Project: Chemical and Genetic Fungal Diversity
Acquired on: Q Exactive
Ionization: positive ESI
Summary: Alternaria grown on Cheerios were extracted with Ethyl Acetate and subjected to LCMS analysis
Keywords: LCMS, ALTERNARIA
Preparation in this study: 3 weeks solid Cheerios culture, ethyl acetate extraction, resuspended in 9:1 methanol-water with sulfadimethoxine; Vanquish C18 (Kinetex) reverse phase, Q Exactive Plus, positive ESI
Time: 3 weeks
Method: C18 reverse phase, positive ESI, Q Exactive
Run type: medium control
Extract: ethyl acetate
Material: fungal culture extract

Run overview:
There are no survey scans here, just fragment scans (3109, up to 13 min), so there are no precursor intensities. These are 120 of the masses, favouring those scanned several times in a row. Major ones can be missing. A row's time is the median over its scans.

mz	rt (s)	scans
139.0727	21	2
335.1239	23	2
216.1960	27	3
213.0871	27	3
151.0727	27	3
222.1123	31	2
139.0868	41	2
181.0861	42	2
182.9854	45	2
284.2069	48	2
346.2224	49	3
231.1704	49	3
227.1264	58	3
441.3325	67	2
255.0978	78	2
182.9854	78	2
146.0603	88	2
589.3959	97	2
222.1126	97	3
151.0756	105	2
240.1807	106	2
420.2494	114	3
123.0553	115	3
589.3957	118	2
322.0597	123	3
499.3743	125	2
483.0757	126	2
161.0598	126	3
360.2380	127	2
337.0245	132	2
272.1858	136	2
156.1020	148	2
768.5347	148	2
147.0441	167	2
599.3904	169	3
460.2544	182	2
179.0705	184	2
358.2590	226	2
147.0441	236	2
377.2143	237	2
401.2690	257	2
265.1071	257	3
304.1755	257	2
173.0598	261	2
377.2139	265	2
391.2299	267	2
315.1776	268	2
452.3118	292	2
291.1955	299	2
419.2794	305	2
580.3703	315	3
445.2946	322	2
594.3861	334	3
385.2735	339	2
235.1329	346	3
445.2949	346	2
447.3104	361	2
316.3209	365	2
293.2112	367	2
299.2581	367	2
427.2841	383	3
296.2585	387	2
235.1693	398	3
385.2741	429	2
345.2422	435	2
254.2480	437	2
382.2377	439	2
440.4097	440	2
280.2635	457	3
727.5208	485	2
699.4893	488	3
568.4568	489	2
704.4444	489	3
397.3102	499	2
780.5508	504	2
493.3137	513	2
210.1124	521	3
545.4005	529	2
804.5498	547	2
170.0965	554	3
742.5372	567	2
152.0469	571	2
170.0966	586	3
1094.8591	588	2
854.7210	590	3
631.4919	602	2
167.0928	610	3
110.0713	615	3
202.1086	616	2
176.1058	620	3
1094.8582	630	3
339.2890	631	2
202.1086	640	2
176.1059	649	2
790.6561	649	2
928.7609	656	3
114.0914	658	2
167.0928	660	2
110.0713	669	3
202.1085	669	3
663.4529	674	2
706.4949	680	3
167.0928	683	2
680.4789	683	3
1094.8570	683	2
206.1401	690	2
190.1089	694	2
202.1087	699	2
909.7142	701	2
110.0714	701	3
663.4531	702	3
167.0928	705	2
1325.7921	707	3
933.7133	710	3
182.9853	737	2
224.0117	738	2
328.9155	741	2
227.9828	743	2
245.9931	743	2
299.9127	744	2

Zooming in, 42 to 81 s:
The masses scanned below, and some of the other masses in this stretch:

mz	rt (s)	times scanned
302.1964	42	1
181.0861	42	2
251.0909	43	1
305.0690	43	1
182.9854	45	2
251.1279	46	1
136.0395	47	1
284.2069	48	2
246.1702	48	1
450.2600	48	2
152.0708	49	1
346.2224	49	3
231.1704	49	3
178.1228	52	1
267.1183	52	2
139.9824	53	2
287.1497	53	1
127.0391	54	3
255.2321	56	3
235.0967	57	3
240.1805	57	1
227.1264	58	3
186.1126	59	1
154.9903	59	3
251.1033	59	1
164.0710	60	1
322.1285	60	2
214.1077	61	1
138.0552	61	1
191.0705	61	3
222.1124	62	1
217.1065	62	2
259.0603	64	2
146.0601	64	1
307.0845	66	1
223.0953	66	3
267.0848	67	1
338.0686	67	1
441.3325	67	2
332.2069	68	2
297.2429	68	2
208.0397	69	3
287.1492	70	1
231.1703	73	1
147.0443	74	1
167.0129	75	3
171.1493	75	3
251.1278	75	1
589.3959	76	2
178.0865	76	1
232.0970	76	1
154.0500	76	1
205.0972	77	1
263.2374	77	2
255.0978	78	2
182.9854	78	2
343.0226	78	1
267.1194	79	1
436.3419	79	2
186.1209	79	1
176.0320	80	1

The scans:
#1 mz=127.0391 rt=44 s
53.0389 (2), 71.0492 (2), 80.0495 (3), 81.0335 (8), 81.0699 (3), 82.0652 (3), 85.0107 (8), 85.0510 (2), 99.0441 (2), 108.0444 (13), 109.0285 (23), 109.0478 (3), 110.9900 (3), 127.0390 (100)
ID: The ion is C6H7O3+.

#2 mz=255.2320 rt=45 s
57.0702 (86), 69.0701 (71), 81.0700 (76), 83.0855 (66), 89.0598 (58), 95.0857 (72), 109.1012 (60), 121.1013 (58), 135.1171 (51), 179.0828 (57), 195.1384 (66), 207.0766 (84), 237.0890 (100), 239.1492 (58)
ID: The ion is C16H31O2+. Estimated probability 1.00.
Peaks:
  m/z 135.1171 C10H15+
  m/z 121.1013 C9H13+
  m/z 109.1012 C8H13+
  m/z 95.0857 C7H11+
  m/z 83.0855 C6H11+
  m/z 81.0700 C6H9+
  m/z 69.0701 C5H9+
  m/z 57.0702 C4H9+

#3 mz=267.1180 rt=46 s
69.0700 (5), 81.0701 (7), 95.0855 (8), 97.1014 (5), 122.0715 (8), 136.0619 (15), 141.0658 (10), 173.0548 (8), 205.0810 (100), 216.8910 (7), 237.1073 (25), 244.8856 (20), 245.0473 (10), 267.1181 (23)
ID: Likely formula C8H16N6O3 ([M+Na]+, ion C8H16N6NaO3+). A better scan would help confirm this. Estimated probability 0.73.
Peaks:
  m/z 267.1181 C8H16N6NaO3+ precursor
  m/z 237.1073 C7H14N6NaO2+
  m/z 205.0810 C6H10N6NaO+
  m/z 141.0658 C6H9N2O2+
  m/z 136.0619 C5H6N5+
  m/z 122.0715 C6H8N3+
Candidates for C8H16N6O3 [M+Na]+, with the chance of each:
  0.34 COCN(COC)c1nc(N)nc(NCO)n1
  0.07 COCNc1nc(NCO)nc(NCOC)n1
  0.04 COCNc1nc(N)nc(N(CO)COC)n1
  0.55 something else

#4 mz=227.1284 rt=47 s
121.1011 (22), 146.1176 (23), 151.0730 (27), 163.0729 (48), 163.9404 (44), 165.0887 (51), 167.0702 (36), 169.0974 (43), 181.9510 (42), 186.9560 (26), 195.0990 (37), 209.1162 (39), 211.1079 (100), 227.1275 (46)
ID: Tentative composition C12H19O4+. A better scan would help confirm this. Much of the strong signal is not assigned to this ion.

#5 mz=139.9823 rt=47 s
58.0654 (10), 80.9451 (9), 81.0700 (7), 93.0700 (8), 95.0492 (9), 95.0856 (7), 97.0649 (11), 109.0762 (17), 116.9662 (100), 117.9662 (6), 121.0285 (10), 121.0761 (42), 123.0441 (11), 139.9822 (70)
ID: Not annotated.

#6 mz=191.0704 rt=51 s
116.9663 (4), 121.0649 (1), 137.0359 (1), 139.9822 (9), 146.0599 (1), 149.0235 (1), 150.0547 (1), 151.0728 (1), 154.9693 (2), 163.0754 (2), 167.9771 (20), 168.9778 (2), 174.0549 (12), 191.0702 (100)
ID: Tentative composition C11H11O3+. A better scan would help confirm this.

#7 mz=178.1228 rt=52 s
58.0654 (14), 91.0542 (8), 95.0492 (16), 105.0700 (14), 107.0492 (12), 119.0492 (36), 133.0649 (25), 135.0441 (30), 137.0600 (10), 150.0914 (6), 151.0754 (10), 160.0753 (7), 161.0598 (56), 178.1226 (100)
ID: The ion is C11H16NO+. Estimated probability 0.96.
Peaks:
  m/z 178.1226 C11H16NO+ precursor
  m/z 150.0914 C9H12NO+
  m/z 133.0649 C9H9O+
  m/z 119.0492 C8H7O+
  m/z 107.0492 C7H7O+
  m/z 105.0700 C8H9+
  m/z 95.0492 C6H7O+
  m/z 91.0542 C7H7+
  m/z 58.0654 C3H8N+
Candidates for C11H16NO [M]+, with the chance of each:
  0.25 (2-formylphenyl)methyl-trimethylazanium, C[N+](C)(C)Cc1ccccc1C=O
  0.04 trimethyl(phenacyl)azanium, C[N+](C)(C)CC(=O)c1ccccc1
  0.03 (3-formylphenyl)methyl-trimethylazanium, C[N+](C)(C)Cc1cccc(C=O)c1
  0.68 something else

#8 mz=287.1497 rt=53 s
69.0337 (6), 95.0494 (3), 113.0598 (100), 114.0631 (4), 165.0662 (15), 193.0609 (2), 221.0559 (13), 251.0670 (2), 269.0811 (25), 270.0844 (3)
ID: Tentatively C=C(C)C(=O)OCCOCCOCCOC(=O)C(=C)C (C14H22O6, [M+H]+). A better scan would help confirm this. Estimated probability 0.67.
Peaks:
  m/z 113.0598 C6H9O2+
  m/z 69.0337 C4H5O+
Candidates for C14H22O6 [M+H]+, with the chance of each:
  0.67 C=C(C)C(=O)OCCOCCOCCOC(=O)C(=C)C
  0.33 something else

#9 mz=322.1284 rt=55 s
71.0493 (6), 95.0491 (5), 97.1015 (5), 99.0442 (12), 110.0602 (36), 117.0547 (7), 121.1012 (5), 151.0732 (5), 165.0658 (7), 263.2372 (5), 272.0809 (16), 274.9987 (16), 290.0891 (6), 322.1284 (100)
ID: Fragments with one fitting formula: 121.1012 C9H13+, 117.0547 C5H9O3+, 110.0602 C6H8NO+, 99.0442 C5H7O2+, 97.1015 C7H13+, 95.0491 C6H7O+, 71.0493 C4H7O+.

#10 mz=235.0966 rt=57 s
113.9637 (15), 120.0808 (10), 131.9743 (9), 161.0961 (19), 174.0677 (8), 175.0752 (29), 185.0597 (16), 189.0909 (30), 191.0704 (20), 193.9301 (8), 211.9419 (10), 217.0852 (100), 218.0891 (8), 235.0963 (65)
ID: Likely formula C13H14O4 ([M+H]+, ion C13H15O4+). Estimated probability 0.82.
Peaks:
  m/z 235.0963 C13H15O4+ precursor
  m/z 217.0852 C13H13O3+
  m/z 191.0704 C11H11O3+
  m/z 189.0909 C12H13O2+
  m/z 185.0597 C12H9O2+
  m/z 175.0752 C11H11O2+
  m/z 161.0961 C11H13O+

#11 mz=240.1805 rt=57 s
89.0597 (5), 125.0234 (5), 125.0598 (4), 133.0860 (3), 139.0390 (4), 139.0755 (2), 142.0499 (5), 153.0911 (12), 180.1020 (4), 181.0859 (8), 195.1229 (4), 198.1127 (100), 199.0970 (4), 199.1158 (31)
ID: Tentative composition C10H26NO5+. A better scan would help confirm this. Much of the strong signal is not assigned to this ion.

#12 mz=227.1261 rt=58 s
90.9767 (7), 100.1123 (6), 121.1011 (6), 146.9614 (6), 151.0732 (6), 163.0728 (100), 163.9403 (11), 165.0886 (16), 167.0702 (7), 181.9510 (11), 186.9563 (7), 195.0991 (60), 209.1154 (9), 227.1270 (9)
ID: Losses from the precursor: CH4O to 195.0991. Fragments with one fitting formula: 121.1011 C9H13+.

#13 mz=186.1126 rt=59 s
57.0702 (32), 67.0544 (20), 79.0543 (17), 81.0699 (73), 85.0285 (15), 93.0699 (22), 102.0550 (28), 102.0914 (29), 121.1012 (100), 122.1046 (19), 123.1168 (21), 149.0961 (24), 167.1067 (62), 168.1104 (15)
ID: Likely formula C9H15NO3 ([M+H]+, ion C9H16NO3+). A better scan would help confirm this. Estimated probability 0.77.
Peaks:
  m/z 102.0914 C5H12NO+
  m/z 102.0550 C4H8NO2+
  m/z 93.0699 C7H9+
  m/z 85.0285 C4H5O2+
  m/z 81.0699 C6H9+
  m/z 79.0543 C6H7+
  m/z 67.0544 C5H7+
  m/z 57.0702 C4H9+
Candidates for C9H15NO3 [M+H]+, with the chance of each:
  0.06 CC(=O)CC(=O)NC(=O)CC(C)C (in silico)
  0.05 2-methyl-N-(3-oxobutanoyl)butanamide, CCC(C)C(=O)NC(=O)CC(C)=O
  0.04 N-(3-oxobutanoyl)pentanamide, CCCCC(=O)NC(=O)CC(C)=O
  0.85 something else

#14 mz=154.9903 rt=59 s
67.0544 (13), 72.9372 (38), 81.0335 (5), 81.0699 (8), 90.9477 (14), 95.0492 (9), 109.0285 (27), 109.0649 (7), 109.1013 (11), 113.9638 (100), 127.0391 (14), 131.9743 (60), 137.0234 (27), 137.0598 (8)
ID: Probably not a sample metabolite as such: iron adduct ion, FeC4H7N2O+. Estimated probability 0.93.

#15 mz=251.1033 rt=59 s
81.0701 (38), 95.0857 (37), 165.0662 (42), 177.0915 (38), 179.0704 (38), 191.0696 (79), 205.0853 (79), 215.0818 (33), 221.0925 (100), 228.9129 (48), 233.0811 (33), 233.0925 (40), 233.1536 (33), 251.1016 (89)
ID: Tentative composition C12H15N2O4+. A better scan would help confirm this. Estimated probability 0.86.
Peaks:
  m/z 251.1016 C12H15N2O4+ precursor
  m/z 233.0925 C12H13N2O3+
  m/z 221.0925 C11H13N2O3+
  m/z 215.0818 C12H11N2O2+
  m/z 191.0696 C11H11O3+
  m/z 179.0704 C10H11O3+
  m/z 177.0915 C11H13O2+
  m/z 165.0662 C8H9N2O2+
  m/z 95.0857 C7H11+
  m/z 81.0701 C6H9+

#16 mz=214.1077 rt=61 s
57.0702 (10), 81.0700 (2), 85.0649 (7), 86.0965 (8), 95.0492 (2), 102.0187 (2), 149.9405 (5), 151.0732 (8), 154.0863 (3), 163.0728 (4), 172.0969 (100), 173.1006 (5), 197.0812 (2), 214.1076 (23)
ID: Likely formula C10H15NO4 ([M+H]+, ion C10H16NO4+). Estimated probability 0.78.
Peaks:
  m/z 214.1076 C10H16NO4+ precursor
  m/z 172.0969 C8H14NO3+
  m/z 86.0965 C5H12N+
  m/z 85.0649 C5H9O+
  m/z 57.0702 C4H9+

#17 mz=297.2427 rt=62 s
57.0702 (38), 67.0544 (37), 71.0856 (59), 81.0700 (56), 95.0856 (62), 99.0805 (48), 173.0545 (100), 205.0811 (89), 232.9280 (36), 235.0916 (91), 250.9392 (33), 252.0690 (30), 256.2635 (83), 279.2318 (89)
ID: The ion is C18H33O3+. Estimated probability 1.00.
Peaks:
  m/z 279.2318 C18H31O2+
  m/z 99.0805 C6H11O+
  m/z 95.0856 C7H11+
  m/z 81.0700 C6H9+
  m/z 71.0856 C5H11+
  m/z 67.0544 C5H7+
  m/z 57.0702 C4H9+

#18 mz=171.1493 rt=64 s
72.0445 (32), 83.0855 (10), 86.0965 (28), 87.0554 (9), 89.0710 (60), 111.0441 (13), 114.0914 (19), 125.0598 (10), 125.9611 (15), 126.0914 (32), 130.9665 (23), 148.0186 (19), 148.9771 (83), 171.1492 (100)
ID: Tentative composition C9H19N2O+. Estimated probability 0.88.
Peaks:
  m/z 171.1492 C9H19N2O+ precursor
  m/z 126.0914 C7H12NO+
  m/z 114.0914 C6H12NO+
  m/z 89.0710 C3H9N2O+
  m/z 87.0554 C3H7N2O+
  m/z 86.0965 C5H12N+
  m/z 83.0855 C6H11+
  m/z 72.0445 C3H6NO+

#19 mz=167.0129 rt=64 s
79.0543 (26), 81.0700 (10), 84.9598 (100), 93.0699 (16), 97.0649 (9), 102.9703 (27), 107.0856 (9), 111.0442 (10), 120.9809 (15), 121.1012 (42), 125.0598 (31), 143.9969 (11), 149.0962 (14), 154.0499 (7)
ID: Probably not a sample metabolite as such: calcium adduct ion, CaC5H7N2O2+. A better scan would help confirm this. Estimated probability 0.87.

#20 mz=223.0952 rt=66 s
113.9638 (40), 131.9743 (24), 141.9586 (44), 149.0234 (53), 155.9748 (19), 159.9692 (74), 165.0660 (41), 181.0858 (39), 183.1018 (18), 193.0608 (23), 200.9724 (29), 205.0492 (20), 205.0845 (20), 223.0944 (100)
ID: Losses from the precursor: H2O to 205.0845, C2H2O to 181.0858.

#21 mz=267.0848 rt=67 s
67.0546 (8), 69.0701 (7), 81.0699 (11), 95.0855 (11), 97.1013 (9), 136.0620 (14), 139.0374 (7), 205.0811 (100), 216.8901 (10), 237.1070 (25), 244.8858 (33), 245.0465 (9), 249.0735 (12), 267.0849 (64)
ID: Tentative composition C11H16NaO6+. A better scan would help confirm this. Much of the strong signal is not assigned to this ion.

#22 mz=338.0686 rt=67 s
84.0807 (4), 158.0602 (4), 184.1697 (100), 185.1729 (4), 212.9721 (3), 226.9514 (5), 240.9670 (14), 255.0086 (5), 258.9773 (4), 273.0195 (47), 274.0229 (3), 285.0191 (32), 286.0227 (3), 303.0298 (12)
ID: Likely formula C12H14Cl2N2O4 ([M+NH4]+, ion C12H18Cl2N3O4+).

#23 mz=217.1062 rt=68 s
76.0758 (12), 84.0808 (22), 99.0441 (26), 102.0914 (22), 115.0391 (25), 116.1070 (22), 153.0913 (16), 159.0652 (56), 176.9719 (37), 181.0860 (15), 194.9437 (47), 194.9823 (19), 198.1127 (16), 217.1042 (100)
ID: Losses from the precursor: 2 H2O to 181.0860, CH2O2 + H2O to 153.0913. Fragments with one fitting formula: 159.0652 C7H11O4+, 153.0913 C9H13O2+, 115.0391 C5H7O3+, 99.0441 C5H7O2+, 84.0808 C5H10N+, 76.0758 C3H10NO+. Often a marker: 84.0808 (lysine or pipecolate immonium); isomers are possible.

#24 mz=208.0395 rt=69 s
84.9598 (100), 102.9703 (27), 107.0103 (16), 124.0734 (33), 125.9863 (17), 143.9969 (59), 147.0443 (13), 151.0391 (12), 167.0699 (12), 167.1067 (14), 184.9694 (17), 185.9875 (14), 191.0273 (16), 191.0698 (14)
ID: Unknown.

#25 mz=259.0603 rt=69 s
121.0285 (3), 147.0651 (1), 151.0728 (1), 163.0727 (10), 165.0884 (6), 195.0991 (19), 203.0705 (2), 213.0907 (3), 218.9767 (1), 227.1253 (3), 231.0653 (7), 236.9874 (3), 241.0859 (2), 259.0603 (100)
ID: The ion is C14H11O5+. A better scan would help confirm this.

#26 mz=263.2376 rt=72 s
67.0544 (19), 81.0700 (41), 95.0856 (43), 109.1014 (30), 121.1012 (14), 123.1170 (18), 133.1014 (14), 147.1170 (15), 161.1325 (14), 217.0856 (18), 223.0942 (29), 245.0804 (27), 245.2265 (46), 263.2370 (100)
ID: Losses from the precursor: H2O to 245.2265. Fragments with one fitting formula: 161.1325 C12H17+, 147.1170 C11H15+, 133.1014 C10H13+, 123.1170 C9H15+, 121.1012 C9H13+, 109.1014 C8H13+, 95.0856 C7H11+, 81.0700 C6H9+, 67.0544 C5H7+.

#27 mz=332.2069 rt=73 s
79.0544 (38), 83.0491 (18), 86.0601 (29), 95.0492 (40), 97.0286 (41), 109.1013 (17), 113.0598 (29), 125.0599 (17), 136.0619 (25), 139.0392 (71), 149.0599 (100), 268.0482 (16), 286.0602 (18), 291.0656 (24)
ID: Tentative composition C16H30NO6+. Estimated probability 0.77.
Peaks:
  m/z 149.0599 C9H9O2+
  m/z 139.0392 C7H7O3+
  m/z 125.0599 C7H9O2+
  m/z 113.0598 C6H9O2+
  m/z 109.1013 C8H13+
  m/z 97.0286 C5H5O2+
  m/z 95.0492 C6H7O+
  m/z 83.0491 C5H7O+
  m/z 79.0544 C6H7+

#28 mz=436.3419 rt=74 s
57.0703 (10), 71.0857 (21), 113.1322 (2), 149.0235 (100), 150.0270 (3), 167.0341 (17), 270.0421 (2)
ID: Likely formula C26H42O4 ([M+NH4]+, ion C26H46NO4+). Estimated probability 0.92. Class: Benzene and substituted derivatives.
Peaks:
  m/z 167.0341 C8H7O4+
  m/z 149.0235 C8H5O3+
  m/z 71.0857 C5H11+
  m/z 57.0703 C4H9+
Candidates for C26H42O4 [M+NH4]+, with the chance of each:
  0.11 Dinonyl phthalate, CCCCCCCCCOC(=O)c1ccccc1C(=O)OCCCCCCCCC
  0.05 Octyl decyl phthalate, CCCCCCCCCCOC(=O)c1ccccc1C(=O)OCCCCCCCC
  0.04 1-O-heptyl 2-O-undecyl benzene-1,2-dicarboxylate, CCCCCCCCCCCOC(=O)c1ccccc1C(=O)OCCCCCCC
  0.03 bis(2-ethylheptyl) benzene-1,2-dicarboxylate, CCCCCC(CC)COC(=O)c1ccccc1C(=O)OCC(CC)CCCCC
  0.77 something else

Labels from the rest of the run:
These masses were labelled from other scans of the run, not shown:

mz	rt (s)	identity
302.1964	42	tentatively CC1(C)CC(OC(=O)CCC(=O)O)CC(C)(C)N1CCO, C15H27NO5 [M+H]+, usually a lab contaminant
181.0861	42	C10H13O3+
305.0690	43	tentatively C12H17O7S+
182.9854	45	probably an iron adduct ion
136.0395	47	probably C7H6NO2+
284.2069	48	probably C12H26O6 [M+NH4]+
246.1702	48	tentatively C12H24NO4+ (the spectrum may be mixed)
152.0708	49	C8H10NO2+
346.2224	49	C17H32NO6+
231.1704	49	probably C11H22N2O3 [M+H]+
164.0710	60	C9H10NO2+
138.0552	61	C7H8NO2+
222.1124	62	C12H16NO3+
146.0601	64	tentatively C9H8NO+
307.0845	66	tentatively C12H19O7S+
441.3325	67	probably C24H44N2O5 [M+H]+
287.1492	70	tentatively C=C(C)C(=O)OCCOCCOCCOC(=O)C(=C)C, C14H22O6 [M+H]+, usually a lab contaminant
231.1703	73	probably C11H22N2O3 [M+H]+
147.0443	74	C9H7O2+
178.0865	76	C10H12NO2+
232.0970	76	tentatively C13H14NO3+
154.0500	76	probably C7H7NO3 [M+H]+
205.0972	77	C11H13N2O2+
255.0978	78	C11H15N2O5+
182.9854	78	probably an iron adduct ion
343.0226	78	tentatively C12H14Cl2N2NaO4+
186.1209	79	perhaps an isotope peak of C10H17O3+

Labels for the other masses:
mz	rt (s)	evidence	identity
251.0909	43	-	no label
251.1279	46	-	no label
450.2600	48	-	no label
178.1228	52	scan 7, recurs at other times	C11H16NO+ (perhaps background, or a peak's tail)
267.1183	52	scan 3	probably C8H16N6O3 [M+Na]+
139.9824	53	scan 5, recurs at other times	no label (perhaps background, or a peak's tail)
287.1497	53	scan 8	tentatively C=C(C)C(=O)OCCOCCOCCOC(=O)C(=C)C, C14H22O6 [M+H]+, usually a lab contaminant
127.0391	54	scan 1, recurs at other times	probably C6H7O3+ (perhaps background, or a peak's tail)
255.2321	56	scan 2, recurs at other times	C16H31O2+ (perhaps background, or a peak's tail)
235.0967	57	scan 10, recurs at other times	probably C13H14O4 [M+H]+ (perhaps background, or a peak's tail)
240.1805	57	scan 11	tentatively C10H26NO5+ (the spectrum may be mixed)
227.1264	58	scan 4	tentatively C12H19O4+ (the spectrum may be mixed)
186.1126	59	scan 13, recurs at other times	probably C9H15NO3 [M+H]+ (perhaps background, or a peak's tail)
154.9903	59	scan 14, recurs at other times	probably an iron adduct ion (perhaps background, or a peak's tail)
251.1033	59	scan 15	tentatively C12H15N2O4+
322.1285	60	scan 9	no label
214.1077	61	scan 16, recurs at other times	probably C10H15NO4 [M+H]+ (perhaps background, or a peak's tail)
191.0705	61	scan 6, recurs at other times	tentatively C11H11O3+ (perhaps background, or a peak's tail)
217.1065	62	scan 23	no label
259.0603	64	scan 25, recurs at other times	probably C14H11O5+ (perhaps background, or a peak's tail)
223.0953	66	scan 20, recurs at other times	no label (perhaps background, or a peak's tail)
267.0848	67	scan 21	tentatively C11H16NaO6+ (the spectrum may be mixed)
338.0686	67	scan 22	probably C12H14Cl2N2O4 [M+NH4]+
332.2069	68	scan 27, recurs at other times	tentatively C16H30NO6+ (perhaps background, or a peak's tail)
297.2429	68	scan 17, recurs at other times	C18H33O3+ (perhaps background, or a peak's tail)
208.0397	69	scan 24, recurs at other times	no label (perhaps background, or a peak's tail)
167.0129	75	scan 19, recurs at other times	probably a calcium adduct ion (perhaps background, or a peak's tail)
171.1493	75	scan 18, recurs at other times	tentatively C9H19N2O+ (perhaps background, or a peak's tail)
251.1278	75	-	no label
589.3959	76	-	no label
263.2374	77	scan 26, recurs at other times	no label (perhaps background, or a peak's tail)
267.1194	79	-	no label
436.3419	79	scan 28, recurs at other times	probably C26H42O4 [M+NH4]+ (perhaps background, or a peak's tail)
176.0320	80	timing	probably [M+Na]+ of the molecule that gives 154.0500 (C7H7NO3)

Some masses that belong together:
- At 76 s, 2 masses probably come from one molecule, C7H7NO3: 154.0500 [M+H]+ and 176.0320 [M+Na]+.